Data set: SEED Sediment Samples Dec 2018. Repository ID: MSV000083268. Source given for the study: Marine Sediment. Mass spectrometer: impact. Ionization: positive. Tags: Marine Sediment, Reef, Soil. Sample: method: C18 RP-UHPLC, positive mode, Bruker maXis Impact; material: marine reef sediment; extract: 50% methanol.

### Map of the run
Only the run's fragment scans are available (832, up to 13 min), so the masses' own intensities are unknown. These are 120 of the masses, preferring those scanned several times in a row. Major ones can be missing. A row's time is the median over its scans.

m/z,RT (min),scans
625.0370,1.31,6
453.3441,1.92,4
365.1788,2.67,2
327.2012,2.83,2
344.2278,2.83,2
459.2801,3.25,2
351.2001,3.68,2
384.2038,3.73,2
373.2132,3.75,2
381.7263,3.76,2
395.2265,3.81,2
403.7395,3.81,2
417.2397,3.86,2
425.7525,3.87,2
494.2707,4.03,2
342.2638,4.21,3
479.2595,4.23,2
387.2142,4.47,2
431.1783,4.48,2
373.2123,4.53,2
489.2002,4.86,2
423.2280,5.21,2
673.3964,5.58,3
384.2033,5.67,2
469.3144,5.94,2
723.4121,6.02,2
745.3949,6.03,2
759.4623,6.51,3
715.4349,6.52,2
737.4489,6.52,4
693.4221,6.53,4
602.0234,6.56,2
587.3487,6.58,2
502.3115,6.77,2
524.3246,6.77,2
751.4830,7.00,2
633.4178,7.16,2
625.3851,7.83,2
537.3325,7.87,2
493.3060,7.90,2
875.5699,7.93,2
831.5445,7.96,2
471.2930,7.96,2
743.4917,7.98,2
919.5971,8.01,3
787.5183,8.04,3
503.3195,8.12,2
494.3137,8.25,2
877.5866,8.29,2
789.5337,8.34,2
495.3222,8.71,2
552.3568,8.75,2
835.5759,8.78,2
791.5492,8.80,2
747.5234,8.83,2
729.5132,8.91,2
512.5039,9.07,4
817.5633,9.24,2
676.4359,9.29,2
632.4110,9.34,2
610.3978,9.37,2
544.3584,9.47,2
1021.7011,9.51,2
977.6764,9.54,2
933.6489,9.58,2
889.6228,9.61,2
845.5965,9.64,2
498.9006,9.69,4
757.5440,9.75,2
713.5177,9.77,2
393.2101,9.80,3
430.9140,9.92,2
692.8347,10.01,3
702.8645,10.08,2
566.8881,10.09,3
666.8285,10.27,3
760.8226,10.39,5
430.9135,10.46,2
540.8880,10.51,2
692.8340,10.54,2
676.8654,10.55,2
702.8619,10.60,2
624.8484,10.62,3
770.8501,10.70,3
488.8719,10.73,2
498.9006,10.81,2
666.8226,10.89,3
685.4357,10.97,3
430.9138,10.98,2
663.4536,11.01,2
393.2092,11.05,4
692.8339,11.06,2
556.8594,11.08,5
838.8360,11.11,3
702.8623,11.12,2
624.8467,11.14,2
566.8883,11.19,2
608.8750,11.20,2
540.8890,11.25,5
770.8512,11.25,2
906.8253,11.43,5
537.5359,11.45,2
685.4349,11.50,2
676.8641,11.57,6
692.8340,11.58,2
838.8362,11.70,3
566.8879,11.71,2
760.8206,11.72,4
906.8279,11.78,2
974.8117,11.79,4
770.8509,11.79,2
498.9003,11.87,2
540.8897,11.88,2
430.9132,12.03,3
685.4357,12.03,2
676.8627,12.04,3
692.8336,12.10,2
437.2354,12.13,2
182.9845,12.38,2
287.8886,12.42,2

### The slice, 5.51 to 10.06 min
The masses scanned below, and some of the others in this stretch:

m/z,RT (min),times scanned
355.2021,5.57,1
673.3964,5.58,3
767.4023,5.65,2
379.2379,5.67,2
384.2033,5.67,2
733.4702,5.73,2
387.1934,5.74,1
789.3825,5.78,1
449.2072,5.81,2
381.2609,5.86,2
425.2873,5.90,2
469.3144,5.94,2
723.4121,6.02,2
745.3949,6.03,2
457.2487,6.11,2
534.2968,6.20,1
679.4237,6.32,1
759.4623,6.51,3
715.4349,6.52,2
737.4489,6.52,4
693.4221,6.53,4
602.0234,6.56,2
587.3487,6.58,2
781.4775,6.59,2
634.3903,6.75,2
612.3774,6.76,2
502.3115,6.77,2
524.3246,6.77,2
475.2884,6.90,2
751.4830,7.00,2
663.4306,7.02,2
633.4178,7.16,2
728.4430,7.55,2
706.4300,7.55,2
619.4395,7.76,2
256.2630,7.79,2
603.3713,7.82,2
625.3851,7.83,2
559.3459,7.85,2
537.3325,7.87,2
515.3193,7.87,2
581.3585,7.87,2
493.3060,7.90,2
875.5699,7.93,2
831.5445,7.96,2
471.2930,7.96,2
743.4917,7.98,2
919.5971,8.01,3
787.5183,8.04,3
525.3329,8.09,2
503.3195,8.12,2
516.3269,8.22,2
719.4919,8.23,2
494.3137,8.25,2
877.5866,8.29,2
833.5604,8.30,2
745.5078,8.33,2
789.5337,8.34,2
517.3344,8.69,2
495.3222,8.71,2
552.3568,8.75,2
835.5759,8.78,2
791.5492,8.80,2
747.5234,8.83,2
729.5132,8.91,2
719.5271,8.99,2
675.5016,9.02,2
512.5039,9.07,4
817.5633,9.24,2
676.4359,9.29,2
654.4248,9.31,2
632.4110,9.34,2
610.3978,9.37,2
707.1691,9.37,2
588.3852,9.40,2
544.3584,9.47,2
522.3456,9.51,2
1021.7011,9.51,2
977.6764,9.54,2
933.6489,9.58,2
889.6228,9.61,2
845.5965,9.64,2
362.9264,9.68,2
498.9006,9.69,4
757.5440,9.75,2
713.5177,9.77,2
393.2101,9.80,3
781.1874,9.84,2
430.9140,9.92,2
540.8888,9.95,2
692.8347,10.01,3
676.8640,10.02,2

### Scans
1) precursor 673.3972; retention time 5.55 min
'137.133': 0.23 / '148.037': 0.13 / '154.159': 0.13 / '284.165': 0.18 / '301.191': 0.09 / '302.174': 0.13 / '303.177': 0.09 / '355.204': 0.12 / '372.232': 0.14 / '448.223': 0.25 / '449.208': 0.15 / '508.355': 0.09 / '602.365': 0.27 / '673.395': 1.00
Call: Ion formula probably C39H53N4O6+.
Assigned peaks: 137.133 = C10H17+ | 148.037 = C6H4N4O+• | 154.159 = C10H20N+ | 284.165 = C18H22NO2+ | 301.191 = C18H25N2O2+ | 302.174 = C18H24NO3+ | 372.232 = C26H30NO+ | 448.223 = C26H30N3O4+ | 449.208 = C26H29N2O5+ | 673.395 = C39H53N4O6+ precursor

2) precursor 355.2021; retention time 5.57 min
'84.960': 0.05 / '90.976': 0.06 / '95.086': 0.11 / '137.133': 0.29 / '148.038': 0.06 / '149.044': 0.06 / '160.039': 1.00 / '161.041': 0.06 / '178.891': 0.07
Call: Ion formula probably C21H27N2O3+. A better scan would help confirm this.
Assigned peaks: 95.086 = C7H11+ | 137.133 = C10H17+ | 160.039 = C9H6NO2+

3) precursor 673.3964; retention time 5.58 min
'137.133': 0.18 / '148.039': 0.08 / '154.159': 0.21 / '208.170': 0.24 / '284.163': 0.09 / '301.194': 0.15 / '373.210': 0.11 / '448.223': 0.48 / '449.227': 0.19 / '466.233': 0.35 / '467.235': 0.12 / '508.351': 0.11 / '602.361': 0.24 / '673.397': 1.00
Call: Ion formula probably C39H53N4O6+.
Assigned peaks: 137.133 = C10H17+ | 148.039 = C8H6NO2+ | 154.159 = C10H20N+ | 208.170 = C13H22NO+ | 284.163 = C16H20N4O+• | 301.194 = C23H25+ | 373.210 = C21H29N2O4+ | 448.223 = C26H30N3O4+ | 466.233 = C26H32N3O5+ | 508.351 = C31H46N3O3+ | 673.397 = C39H53N4O6+ precursor

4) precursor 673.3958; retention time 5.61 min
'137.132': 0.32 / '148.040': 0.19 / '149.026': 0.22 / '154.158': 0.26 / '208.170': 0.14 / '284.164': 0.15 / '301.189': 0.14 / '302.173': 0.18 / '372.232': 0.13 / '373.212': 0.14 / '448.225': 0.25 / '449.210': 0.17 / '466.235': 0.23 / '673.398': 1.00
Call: Ion formula probably C39H53N4O6+.
Assigned peaks: 137.132 = C10H17+ | 148.040 = C8H6NO2+ | 154.158 = C10H20N+ | 208.170 = C13H22NO+ | 284.164 = C18H22NO2+ | 372.232 = C26H30NO+ | 373.212 = C21H29N2O4+ | 448.225 = C28H32O5+• | 673.398 = C39H53N4O6+ precursor

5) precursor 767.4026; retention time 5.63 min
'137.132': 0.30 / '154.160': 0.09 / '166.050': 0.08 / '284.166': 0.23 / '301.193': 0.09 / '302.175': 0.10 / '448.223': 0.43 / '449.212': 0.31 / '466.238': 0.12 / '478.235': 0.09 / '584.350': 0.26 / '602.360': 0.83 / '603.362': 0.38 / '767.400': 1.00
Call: Ion C44H55N4O8+, likely [M+H]+ of C44H54N4O8; structure open.
Assigned peaks: 137.132 = C10H17+ | 166.050 = C8H8NO3+ | 302.175 = C18H24NO3+ | 448.223 = C26H30N3O4+ | 449.212 = C31H29O3+ | 466.238 = C31H32NO3+ | 767.400 = C44H55N4O8+ precursor

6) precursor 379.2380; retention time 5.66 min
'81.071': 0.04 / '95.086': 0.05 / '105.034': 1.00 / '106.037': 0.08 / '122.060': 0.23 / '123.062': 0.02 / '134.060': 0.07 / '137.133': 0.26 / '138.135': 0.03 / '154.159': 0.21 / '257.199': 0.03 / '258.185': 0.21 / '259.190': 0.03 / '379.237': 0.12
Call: Tentatively N-[(5-benzamido-1,3,3-trimethylcyclohexyl)methyl]benzamide, CC1(C)CC(NC(=O)c2ccccc2)CC(C)(CNC(=O)c2ccccc2)C1 (C24H30N2O2, [M+H]+). Likely class: Benzene and substituted derivatives.
Possible structures for C24H30N2O2 [M+H]+ (probability): N-[(5-benzamido-1,3,3-trimethylcyclohexyl)methyl]benzamide, CC1(C)CC(NC(=O)c2ccccc2)CC(C)(CNC(=O)c2ccccc2)C1: 65% | N-[4-(2-benzamidopropan-2-yl)-1-methylcyclohexyl]benzamide, CC1(NC(=O)c2ccccc2)CCC(C(C)(C)NC(=O)c2ccccc2)CC1: 4% | something else: 31%
Assigned peaks: 95.086 = C7H11+ | 105.034 = C7H5O+ | 122.060 = C7H8NO+ | 134.060 = C8H8NO+ | 137.133 = C10H17+ | 154.159 = C10H20N+ | 258.185 = C17H24NO+ | 379.237 = C24H31N2O2+ precursor

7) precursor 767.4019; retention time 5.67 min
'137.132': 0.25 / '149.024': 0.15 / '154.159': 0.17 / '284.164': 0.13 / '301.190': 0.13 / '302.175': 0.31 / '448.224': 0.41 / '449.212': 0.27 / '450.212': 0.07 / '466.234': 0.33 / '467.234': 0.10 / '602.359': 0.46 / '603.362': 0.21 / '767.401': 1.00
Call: Ion C44H55N4O8+, likely [M+H]+ of C44H54N4O8; structure open.
Assigned peaks: 137.132 = C10H17+ | 149.024 = C8H5O3+ | 154.159 = C10H20N+ | 284.164 = C18H22NO2+ | 301.190 = C18H25N2O2+ | 302.175 = C18H24NO3+ | 449.212 = C31H29O3+ | 450.212 = C23H32NO8+ | 466.234 = C26H32N3O5+ | 602.359 = C36H48N3O5+ | 767.401 = C44H55N4O8+ precursor

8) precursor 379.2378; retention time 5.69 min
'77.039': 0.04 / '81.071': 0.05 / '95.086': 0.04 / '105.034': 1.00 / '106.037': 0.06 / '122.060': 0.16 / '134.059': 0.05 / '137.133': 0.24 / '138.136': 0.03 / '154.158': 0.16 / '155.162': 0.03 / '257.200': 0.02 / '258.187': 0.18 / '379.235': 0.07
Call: Tentatively N-[(5-benzamido-1,3,3-trimethylcyclohexyl)methyl]benzamide, CC1(C)CC(NC(=O)c2ccccc2)CC(C)(CNC(=O)c2ccccc2)C1 (C24H30N2O2, [M+H]+). Likely class: Benzene and substituted derivatives.
Possible structures for C24H30N2O2 [M+H]+ (probability): N-[(5-benzamido-1,3,3-trimethylcyclohexyl)methyl]benzamide, CC1(C)CC(NC(=O)c2ccccc2)CC(C)(CNC(=O)c2ccccc2)C1: 65% | N-[4-(2-benzamidopropan-2-yl)-1-methylcyclohexyl]benzamide, CC1(NC(=O)c2ccccc2)CCC(C(C)(C)NC(=O)c2ccccc2)CC1: 4% | something else: 31%
Assigned peaks: 77.039 = C6H5+ | 95.086 = C7H11+ | 105.034 = C7H5O+ | 122.060 = C7H8NO+ | 137.133 = C10H17+ | 154.158 = C10H20N+ | 379.235 = C24H31N2O2+ precursor

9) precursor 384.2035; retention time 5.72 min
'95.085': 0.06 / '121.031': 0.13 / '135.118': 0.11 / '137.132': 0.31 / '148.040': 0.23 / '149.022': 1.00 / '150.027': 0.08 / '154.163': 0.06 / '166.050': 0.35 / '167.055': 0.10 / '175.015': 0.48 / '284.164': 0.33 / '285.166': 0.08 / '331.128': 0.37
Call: Small ions: 137.132 C10H17+, 95.085 C7H11+. Formula: undetermined. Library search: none.

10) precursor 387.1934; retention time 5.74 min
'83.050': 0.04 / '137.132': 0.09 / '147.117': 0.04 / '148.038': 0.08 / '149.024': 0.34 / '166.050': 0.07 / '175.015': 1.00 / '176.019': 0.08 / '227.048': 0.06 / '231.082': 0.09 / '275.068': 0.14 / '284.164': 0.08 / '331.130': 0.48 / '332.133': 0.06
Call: Ion formula probably C19H32O6P+.
Possible structures for C19H31O6P [M+H]+ (probability): CC(C)(C)c1ccc(OP2(=O)OCC(CO)(CO)CO2)c(C(C)(C)C)c1 (in silico): 18% | something else: 82%
Assigned peaks: 137.132 = C10H17+ | 147.117 = C11H15+ | 149.024 = C8H5O3+ | 175.015 = C6H8O4P+ | 275.068 = C11H16O6P+ | 331.130 = C15H24O6P+

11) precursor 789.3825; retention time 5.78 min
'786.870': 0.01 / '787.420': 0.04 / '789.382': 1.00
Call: Ion formula probably C44H54N4NaO8+. Another ion of the same compound would help confirm this.

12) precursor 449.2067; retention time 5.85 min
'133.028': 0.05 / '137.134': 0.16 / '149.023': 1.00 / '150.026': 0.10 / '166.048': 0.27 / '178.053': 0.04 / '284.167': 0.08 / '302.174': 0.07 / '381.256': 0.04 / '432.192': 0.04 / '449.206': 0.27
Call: Ion C26H29N2O5+, likely [M+H]+ of C26H28N2O5; structure open. A better scan would help confirm this.
Assigned peaks: 133.028 = C8H5O2+ | 149.023 = C8H5O3+ | 302.174 = C18H24NO3+ | 449.206 = C26H29N2O5+ precursor

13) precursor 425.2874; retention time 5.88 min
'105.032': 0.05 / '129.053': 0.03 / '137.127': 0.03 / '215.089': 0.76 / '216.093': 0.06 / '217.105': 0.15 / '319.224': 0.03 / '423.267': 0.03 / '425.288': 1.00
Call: Ion C22H42NaO6+, likely [M+Na]+ of C22H42O6; structure open.
Assigned peaks: 105.032 = C5H6NaO+ | 215.089 = C8H16NaO5+ | 217.105 = C8H18NaO5+ | 319.224 = C18H32NaO3+ | 425.288 = C22H42NaO6+ precursor

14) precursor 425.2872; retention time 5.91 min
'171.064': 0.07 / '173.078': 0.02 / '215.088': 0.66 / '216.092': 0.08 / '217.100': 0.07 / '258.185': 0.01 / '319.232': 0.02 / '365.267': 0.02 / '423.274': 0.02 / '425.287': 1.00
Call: Ion C22H42NaO6+, likely [M+Na]+ of C22H42O6; structure open.
Assigned peaks: 215.088 = C8H16NaO5+ | 425.287 = C22H42NaO6+ precursor

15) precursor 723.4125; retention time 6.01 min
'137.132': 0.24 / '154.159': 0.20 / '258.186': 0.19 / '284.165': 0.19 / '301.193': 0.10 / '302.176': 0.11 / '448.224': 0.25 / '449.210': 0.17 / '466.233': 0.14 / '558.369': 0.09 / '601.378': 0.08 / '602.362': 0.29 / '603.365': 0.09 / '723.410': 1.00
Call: Ion C43H55N4O6+, likely [M+H]+ of C43H54N4O6; structure open.
Assigned peaks: 137.132 = C10H17+ | 154.159 = C10H20N+ | 284.165 = C18H22NO2+ | 302.176 = C21H22N2+• | 449.210 = C31H29O3+ | 466.233 = C26H32N3O5+ | 558.369 = C35H48N3O3+ | 601.378 = C41H49N2O2+ | 602.362 = C41H48NO3+ | 723.410 = C43H55N4O6+ precursor

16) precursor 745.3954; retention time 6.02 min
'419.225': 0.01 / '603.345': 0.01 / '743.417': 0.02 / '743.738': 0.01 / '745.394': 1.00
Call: Appears at about the same time as scan 15, and the two masses fit one molecule, C43H54N4O6, as [M+H]+ there and [M+Na]+ here. The ion is then C43H54N4NaO6+.

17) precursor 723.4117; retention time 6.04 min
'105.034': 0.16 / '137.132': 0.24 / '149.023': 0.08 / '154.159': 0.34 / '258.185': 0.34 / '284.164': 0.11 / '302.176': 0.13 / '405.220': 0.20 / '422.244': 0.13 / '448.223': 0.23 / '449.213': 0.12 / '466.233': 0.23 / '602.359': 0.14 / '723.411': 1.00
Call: Ion C43H55N4O6+, likely [M+H]+ of C43H54N4O6; structure open.
Assigned peaks: 105.034 = C7H5O+ | 137.132 = C10H17+ | 149.023 = C8H5O3+ | 154.159 = C10H20N+ | 258.185 = C17H24NO+ | 284.164 = C18H22NO2+ | 405.220 = C30H29O+ | 422.244 = C25H32N3O3+ | 448.223 = C26H30N3O4+ | 466.233 = C26H32N3O5+ | 602.359 = C36H48N3O5+

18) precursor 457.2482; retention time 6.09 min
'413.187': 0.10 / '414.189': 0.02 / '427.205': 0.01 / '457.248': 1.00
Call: Composition C29H33N2O3+; not identified further.
Possible structures (probability): CCN(CC)c1ccc2c(-c3ccccc3C(=O)OC)c3ccc(=[N+](CC)CC)cc-3oc2c1 as [M]+: 26% | CCN(CC)c1ccc2c(c1)Oc1cc(N(CC)CC)ccc1C21OC(=O)c2cc(C)ccc21 as [M+H]+: 4% | something else: 70%
Assigned peaks: 413.187 = C26H25N2O3+ | 457.248 = C29H33N2O3+ precursor

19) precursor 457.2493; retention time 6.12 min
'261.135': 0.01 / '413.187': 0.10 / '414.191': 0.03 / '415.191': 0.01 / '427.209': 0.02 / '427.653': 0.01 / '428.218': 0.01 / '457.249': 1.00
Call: Composition C29H33N2O3+; not identified further. A better scan would help confirm this.
Assigned peaks: 413.187 = C26H25N2O3+ | 457.249 = C29H33N2O3+ precursor

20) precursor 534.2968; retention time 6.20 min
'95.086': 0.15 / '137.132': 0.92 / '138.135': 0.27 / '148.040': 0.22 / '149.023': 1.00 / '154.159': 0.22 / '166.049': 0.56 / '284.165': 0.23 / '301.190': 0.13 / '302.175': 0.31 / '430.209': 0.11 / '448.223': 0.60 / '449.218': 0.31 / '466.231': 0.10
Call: Small ions: 154.159 C10H20N+, 137.132 C10H17+. Formula: undetermined. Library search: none.

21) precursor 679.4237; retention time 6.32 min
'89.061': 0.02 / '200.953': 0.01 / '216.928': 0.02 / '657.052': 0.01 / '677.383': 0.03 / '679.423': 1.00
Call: Ion formula probably C42H55N4O4+. A better scan would help confirm this.

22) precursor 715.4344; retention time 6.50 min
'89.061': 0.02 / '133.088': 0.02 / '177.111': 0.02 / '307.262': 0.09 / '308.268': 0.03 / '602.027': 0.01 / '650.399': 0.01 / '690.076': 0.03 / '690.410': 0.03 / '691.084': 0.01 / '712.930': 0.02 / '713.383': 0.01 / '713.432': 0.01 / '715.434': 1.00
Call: Formula: undetermined. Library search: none.

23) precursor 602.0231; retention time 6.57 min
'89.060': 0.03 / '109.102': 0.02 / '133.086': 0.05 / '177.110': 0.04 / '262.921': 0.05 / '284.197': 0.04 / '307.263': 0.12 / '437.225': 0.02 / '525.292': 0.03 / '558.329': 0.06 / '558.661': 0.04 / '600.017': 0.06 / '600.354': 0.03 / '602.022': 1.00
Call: Small ions: 133.086 C6H13O3+. Possible markers: 133.086 (polyethylene glycol unit). Formula: undetermined. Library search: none.

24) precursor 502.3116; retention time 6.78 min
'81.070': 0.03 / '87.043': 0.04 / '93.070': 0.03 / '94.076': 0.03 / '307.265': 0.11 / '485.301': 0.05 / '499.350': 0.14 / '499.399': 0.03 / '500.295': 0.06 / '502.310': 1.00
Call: Small ions: 93.070 C7H9+, 81.070 C6H9+. Formula: undetermined. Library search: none.

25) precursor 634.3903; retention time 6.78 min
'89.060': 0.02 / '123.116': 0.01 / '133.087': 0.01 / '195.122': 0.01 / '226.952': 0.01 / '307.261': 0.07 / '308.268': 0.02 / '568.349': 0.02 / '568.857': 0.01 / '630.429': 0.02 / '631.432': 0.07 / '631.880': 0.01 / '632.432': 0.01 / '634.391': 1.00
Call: Small ions: 123.116 C9H15+, 89.060 C4H9O2+. Possible markers: 89.060 (polyethylene glycol unit). Formula: undetermined. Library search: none.

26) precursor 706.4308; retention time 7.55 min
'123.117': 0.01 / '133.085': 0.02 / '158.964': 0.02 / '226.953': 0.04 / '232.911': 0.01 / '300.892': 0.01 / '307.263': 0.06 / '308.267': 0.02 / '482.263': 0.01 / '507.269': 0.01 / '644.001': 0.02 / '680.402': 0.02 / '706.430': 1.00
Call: Small ions: 133.085 C6H13O3+, 123.117 C9H15+. Possible markers: 133.085 (polyethylene glycol unit). Formula: undetermined. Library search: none.

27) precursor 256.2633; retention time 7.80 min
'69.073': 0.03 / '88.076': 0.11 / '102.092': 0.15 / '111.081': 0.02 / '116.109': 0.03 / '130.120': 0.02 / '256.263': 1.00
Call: Likely Palmitamide, CCCCCCCCCCCCCCCC(N)=O or a close isomer (C16H33NO, [M+H]+). A better scan would help confirm this.
Possible structures for C16H33NO [M+H]+ (probability): Palmitamide, CCCCCCCCCCCCCCCC(N)=O: 37% | N-octyloctanamide, CCCCCCCCNC(=O)CCCCCCC: 23% | N-(6-methylheptyl)octanamide, CCCCCCCC(=O)NCCCCCC(C)C: 8% | 6-methyl-N-octylheptanamide, CCCCCCCCNC(=O)CCCCC(C)C: 6% | N-tetradecylacetamide, CCCCCCCCCCCCCCNC(C)=O: 3% | something else: 23%
Assigned peaks: 88.076 = C4H10NO+ | 102.092 = C5H12NO+ | 111.081 = C7H11O+ | 256.263 = C16H34NO+ precursor

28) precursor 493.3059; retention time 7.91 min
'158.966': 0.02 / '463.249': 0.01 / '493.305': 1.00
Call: Ion formula probably C30H41N2O4+. A better scan would help confirm this.

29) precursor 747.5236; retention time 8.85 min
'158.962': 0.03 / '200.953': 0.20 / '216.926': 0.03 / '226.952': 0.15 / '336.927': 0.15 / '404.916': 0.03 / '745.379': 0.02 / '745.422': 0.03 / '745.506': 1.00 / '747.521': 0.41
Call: Ion formula probably C38H76NaO12+. A better scan would help confirm this.

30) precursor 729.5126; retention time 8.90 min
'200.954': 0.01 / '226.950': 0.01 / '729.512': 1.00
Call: Ion formula probably C38H74NaO11+. Another ion of the same compound would help confirm this.

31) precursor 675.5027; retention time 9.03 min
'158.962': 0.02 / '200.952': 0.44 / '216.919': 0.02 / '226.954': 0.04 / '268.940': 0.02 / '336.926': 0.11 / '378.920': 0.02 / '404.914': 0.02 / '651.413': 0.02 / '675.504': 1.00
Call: Reads as inorganic or metal-containing ion.

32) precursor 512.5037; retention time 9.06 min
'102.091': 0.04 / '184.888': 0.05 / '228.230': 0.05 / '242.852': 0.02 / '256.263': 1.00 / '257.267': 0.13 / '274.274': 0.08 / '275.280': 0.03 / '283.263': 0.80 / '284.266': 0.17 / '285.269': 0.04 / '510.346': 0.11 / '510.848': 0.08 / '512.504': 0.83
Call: Composition C32H66NO3+; not identified further. A better scan would help confirm this.
Assigned peaks: 102.091 = C5H12NO+ | 256.263 = C16H34NO+ | 274.274 = C16H36NO2+ | 283.263 = C18H35O2+ | 512.504 = C32H66NO3+ precursor

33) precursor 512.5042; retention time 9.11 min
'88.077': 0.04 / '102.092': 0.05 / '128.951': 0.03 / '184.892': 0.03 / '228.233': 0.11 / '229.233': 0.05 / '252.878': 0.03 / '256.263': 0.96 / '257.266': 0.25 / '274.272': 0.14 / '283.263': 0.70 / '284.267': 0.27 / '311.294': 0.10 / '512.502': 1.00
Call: Composition C32H66NO3+; not identified further. A better scan would help confirm this.
Assigned peaks: 102.092 = C5H12NO+ | 256.263 = C16H34NO+ | 283.263 = C18H35O2+ | 311.294 = C20H39O2+ | 512.502 = C32H66NO3+ precursor

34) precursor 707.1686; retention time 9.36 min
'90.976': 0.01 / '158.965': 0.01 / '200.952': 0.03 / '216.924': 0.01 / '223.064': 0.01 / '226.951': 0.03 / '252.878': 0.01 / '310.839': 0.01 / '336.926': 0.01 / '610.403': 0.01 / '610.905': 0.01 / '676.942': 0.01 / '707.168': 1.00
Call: Reads as siloxane background ion. A better scan would help confirm this.

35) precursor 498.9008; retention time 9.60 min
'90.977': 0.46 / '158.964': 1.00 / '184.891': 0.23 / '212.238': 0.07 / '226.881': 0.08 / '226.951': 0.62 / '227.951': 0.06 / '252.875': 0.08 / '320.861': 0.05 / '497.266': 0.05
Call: Reads as salt cluster ion.

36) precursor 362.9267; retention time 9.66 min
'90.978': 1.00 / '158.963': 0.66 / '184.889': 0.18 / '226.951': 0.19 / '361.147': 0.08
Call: Reads as salt cluster ion.

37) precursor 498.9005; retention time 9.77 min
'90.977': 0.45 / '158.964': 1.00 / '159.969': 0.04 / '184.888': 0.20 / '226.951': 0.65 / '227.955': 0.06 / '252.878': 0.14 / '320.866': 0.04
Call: Reads as salt cluster ion.

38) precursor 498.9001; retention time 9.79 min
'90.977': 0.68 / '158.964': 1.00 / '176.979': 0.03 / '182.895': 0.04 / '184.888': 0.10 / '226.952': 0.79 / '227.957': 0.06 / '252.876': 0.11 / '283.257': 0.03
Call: Reads as salt cluster ion.

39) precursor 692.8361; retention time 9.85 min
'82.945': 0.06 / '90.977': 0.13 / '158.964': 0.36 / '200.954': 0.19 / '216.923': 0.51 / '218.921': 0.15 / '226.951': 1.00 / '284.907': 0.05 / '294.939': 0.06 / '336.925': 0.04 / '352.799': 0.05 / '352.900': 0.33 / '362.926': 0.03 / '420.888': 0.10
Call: Reads as inorganic or metal-containing ion.

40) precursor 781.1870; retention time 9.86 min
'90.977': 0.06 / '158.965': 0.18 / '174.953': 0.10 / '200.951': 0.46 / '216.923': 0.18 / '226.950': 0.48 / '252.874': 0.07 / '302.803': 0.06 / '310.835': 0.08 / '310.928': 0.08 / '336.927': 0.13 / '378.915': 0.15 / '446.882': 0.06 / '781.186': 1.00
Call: Reads as siloxane background ion. A better scan would help confirm this.

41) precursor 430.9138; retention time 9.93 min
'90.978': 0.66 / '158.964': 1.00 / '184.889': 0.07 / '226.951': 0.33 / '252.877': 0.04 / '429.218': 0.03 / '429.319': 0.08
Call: Reads as salt cluster ion.

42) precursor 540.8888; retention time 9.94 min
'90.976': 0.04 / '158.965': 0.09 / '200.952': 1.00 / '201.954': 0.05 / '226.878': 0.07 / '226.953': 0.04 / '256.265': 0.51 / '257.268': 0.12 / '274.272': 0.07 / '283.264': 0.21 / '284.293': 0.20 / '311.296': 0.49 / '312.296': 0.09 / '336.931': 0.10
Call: Reads as inorganic or metal-containing ion.

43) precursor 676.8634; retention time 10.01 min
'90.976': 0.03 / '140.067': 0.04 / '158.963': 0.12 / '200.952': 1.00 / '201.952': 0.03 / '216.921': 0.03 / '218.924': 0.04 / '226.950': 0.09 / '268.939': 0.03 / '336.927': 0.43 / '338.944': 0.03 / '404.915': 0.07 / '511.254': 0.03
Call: Reads as inorganic or metal-containing ion.

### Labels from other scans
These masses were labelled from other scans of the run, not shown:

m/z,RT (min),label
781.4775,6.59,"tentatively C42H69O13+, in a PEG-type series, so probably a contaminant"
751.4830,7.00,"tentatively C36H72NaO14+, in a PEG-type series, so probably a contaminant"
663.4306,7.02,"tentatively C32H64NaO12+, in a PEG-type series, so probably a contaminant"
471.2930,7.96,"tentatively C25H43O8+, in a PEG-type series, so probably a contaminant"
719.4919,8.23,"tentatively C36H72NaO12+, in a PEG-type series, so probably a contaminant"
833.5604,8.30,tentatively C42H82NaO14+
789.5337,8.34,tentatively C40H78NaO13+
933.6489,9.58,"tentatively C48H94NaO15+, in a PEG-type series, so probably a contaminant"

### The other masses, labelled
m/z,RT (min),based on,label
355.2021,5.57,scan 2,tentatively C21H27N2O3+
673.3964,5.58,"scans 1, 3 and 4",tentatively C39H53N4O6+
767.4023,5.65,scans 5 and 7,probably C44H54N4O8 [M+H]+
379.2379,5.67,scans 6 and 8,"tentatively N-[(5-benzamido-1,3,3-trimethylcyclohexyl)methyl]benzamide, C24H30N2O2 [M+H]+, usually a lab contaminant"
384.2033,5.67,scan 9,unknown
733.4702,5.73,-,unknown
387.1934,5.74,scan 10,tentatively C19H32O6P+
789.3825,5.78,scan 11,tentatively C44H54N4NaO8+
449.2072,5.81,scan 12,probably C26H28N2O5 [M+H]+
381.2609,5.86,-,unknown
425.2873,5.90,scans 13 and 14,probably C22H42O6 [M+Na]+
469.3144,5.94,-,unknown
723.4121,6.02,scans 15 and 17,probably C43H54N4O6 [M+H]+
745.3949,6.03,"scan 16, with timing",probably [M+Na]+ of the molecule that gives 723.4121 (C43H54N4O6)
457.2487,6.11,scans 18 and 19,C29H33N2O3+
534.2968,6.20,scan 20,unknown
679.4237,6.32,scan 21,tentatively C42H55N4O4+
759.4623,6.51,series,"probably a PEG-type polymer or detergent, in a series 44.026 Da apart in neutral mass"
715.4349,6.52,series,"probably a PEG-type polymer or detergent, in a series 44.026 Da apart in neutral mass"
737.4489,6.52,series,"probably a PEG-type polymer or detergent, in a series 44.026 Da apart in neutral mass"
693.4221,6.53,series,"probably a PEG-type polymer or detergent, in a series 44.026 Da apart in neutral mass"
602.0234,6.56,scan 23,unknown
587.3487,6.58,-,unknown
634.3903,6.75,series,"probably a PEG-type polymer or detergent, in a series 44.026 Da apart in neutral mass"
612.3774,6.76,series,"probably a PEG-type polymer or detergent, in a series 44.026 Da apart in neutral mass"
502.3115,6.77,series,"probably a PEG-type polymer or detergent, in a series 44.026 Da apart in neutral mass"
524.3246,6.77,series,"probably a PEG-type polymer or detergent, in a series 44.026 Da apart in neutral mass"
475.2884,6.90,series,"probably a PEG-type polymer or detergent, in a series 44.026 Da apart in neutral mass"
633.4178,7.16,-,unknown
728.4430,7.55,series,"probably a PEG-type polymer or detergent, in a series 44.026 Da apart in neutral mass"
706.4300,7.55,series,"probably a PEG-type polymer or detergent, in a series 44.026 Da apart in neutral mass"
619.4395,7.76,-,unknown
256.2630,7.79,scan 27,"likely Palmitamide or an isomer, C16H33NO [M+H]+, usually a lab contaminant"
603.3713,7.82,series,"probably a PEG-type polymer or detergent, in a series 44.026 Da apart in neutral mass"
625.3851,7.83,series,"probably a PEG-type polymer or detergent, in a series 44.026 Da apart in neutral mass"
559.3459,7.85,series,"probably a PEG-type polymer or detergent, in a series 44.026 Da apart in neutral mass"
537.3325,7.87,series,"probably a PEG-type polymer or detergent, in a series 44.026 Da apart in neutral mass"
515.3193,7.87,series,"probably a PEG-type polymer or detergent, in a series 44.026 Da apart in neutral mass"
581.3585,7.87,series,"probably a PEG-type polymer or detergent, in a series 44.026 Da apart in neutral mass"
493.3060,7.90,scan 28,tentatively C30H41N2O4+
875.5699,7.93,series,"probably a PEG-type polymer or detergent, in a series 44.026 Da apart in neutral mass"
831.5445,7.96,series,"probably a PEG-type polymer or detergent, in a series 44.026 Da apart in neutral mass"
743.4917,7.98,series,"probably a PEG-type polymer or detergent, in a series 44.026 Da apart in neutral mass"
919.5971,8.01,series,"probably a PEG-type polymer or detergent, in a series 44.026 Da apart in neutral mass"
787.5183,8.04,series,"probably a PEG-type polymer or detergent, in a series 44.026 Da apart in neutral mass"
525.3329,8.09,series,"probably a PEG-type polymer or detergent, in a series 44.026 Da apart in neutral mass"
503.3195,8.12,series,"probably a PEG-type polymer or detergent, in a series 44.026 Da apart in neutral mass"
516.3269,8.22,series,"probably a PEG-type polymer or detergent, in a series 44.026 Da apart in neutral mass"
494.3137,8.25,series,"probably a PEG-type polymer or detergent, in a series 44.026 Da apart in neutral mass"
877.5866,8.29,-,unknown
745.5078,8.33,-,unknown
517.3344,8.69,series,"probably a PEG-type polymer or detergent, in a series 44.026 Da apart in neutral mass"
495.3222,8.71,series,"probably a PEG-type polymer or detergent, in a series 44.026 Da apart in neutral mass"
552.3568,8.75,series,"probably a PEG-type polymer or detergent, in a series 44.026 Da apart in neutral mass"
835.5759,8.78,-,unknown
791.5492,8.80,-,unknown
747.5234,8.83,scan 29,tentatively C38H76NaO12+
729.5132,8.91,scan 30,"tentatively C38H74NaO11+, in a PEG-type series, so probably a contaminant"
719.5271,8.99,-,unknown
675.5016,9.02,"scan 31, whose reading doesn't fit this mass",unknown
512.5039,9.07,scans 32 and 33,probably C32H66NO3+
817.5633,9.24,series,"probably a PEG-type polymer or detergent, in a series 44.026 Da apart in neutral mass"
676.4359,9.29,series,"probably a PEG-type polymer or detergent, in a series 44.026 Da apart in neutral mass"
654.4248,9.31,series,"probably a PEG-type polymer or detergent, in a series 44.026 Da apart in neutral mass"
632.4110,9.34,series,"probably a PEG-type polymer or detergent, in a series 44.026 Da apart in neutral mass"
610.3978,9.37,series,"probably a PEG-type polymer or detergent, in a series 44.026 Da apart in neutral mass"
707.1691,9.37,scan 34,probably a siloxane background ion
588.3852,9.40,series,"probably a PEG-type polymer or detergent, in a series 44.026 Da apart in neutral mass"
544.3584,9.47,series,"probably a PEG-type polymer or detergent, in a series 44.026 Da apart in neutral mass"
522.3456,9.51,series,"probably a PEG-type polymer or detergent, in a series 44.026 Da apart in neutral mass"
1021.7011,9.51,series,"probably a PEG-type polymer or detergent, in a series 44.026 Da apart in neutral mass"
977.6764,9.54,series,"probably a PEG-type polymer or detergent, in a series 44.026 Da apart in neutral mass"
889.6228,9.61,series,"probably a PEG-type polymer or detergent, in a series 44.026 Da apart in neutral mass"
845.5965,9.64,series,"probably a PEG-type polymer or detergent, in a series 44.026 Da apart in neutral mass"
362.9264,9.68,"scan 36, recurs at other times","probably a salt cluster ion (perhaps background, or a peak's tail)"
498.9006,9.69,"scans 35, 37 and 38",probably a salt cluster ion
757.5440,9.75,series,"probably a PEG-type polymer or detergent, in a series 44.026 Da apart in neutral mass"
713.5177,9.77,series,"probably a PEG-type polymer or detergent, in a series 44.026 Da apart in neutral mass"
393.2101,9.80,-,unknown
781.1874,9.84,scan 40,probably a siloxane background ion
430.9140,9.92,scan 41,probably a salt cluster ion
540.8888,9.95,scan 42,probably an inorganic or metal-containing ion
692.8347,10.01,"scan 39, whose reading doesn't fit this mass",unknown
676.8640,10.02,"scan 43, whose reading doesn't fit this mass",unknown

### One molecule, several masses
- At 6.02 min, 2 masses probably come from one molecule, C43H54N4O6: 723.4121 [M+H]+ and 745.3949 [M+Na]+.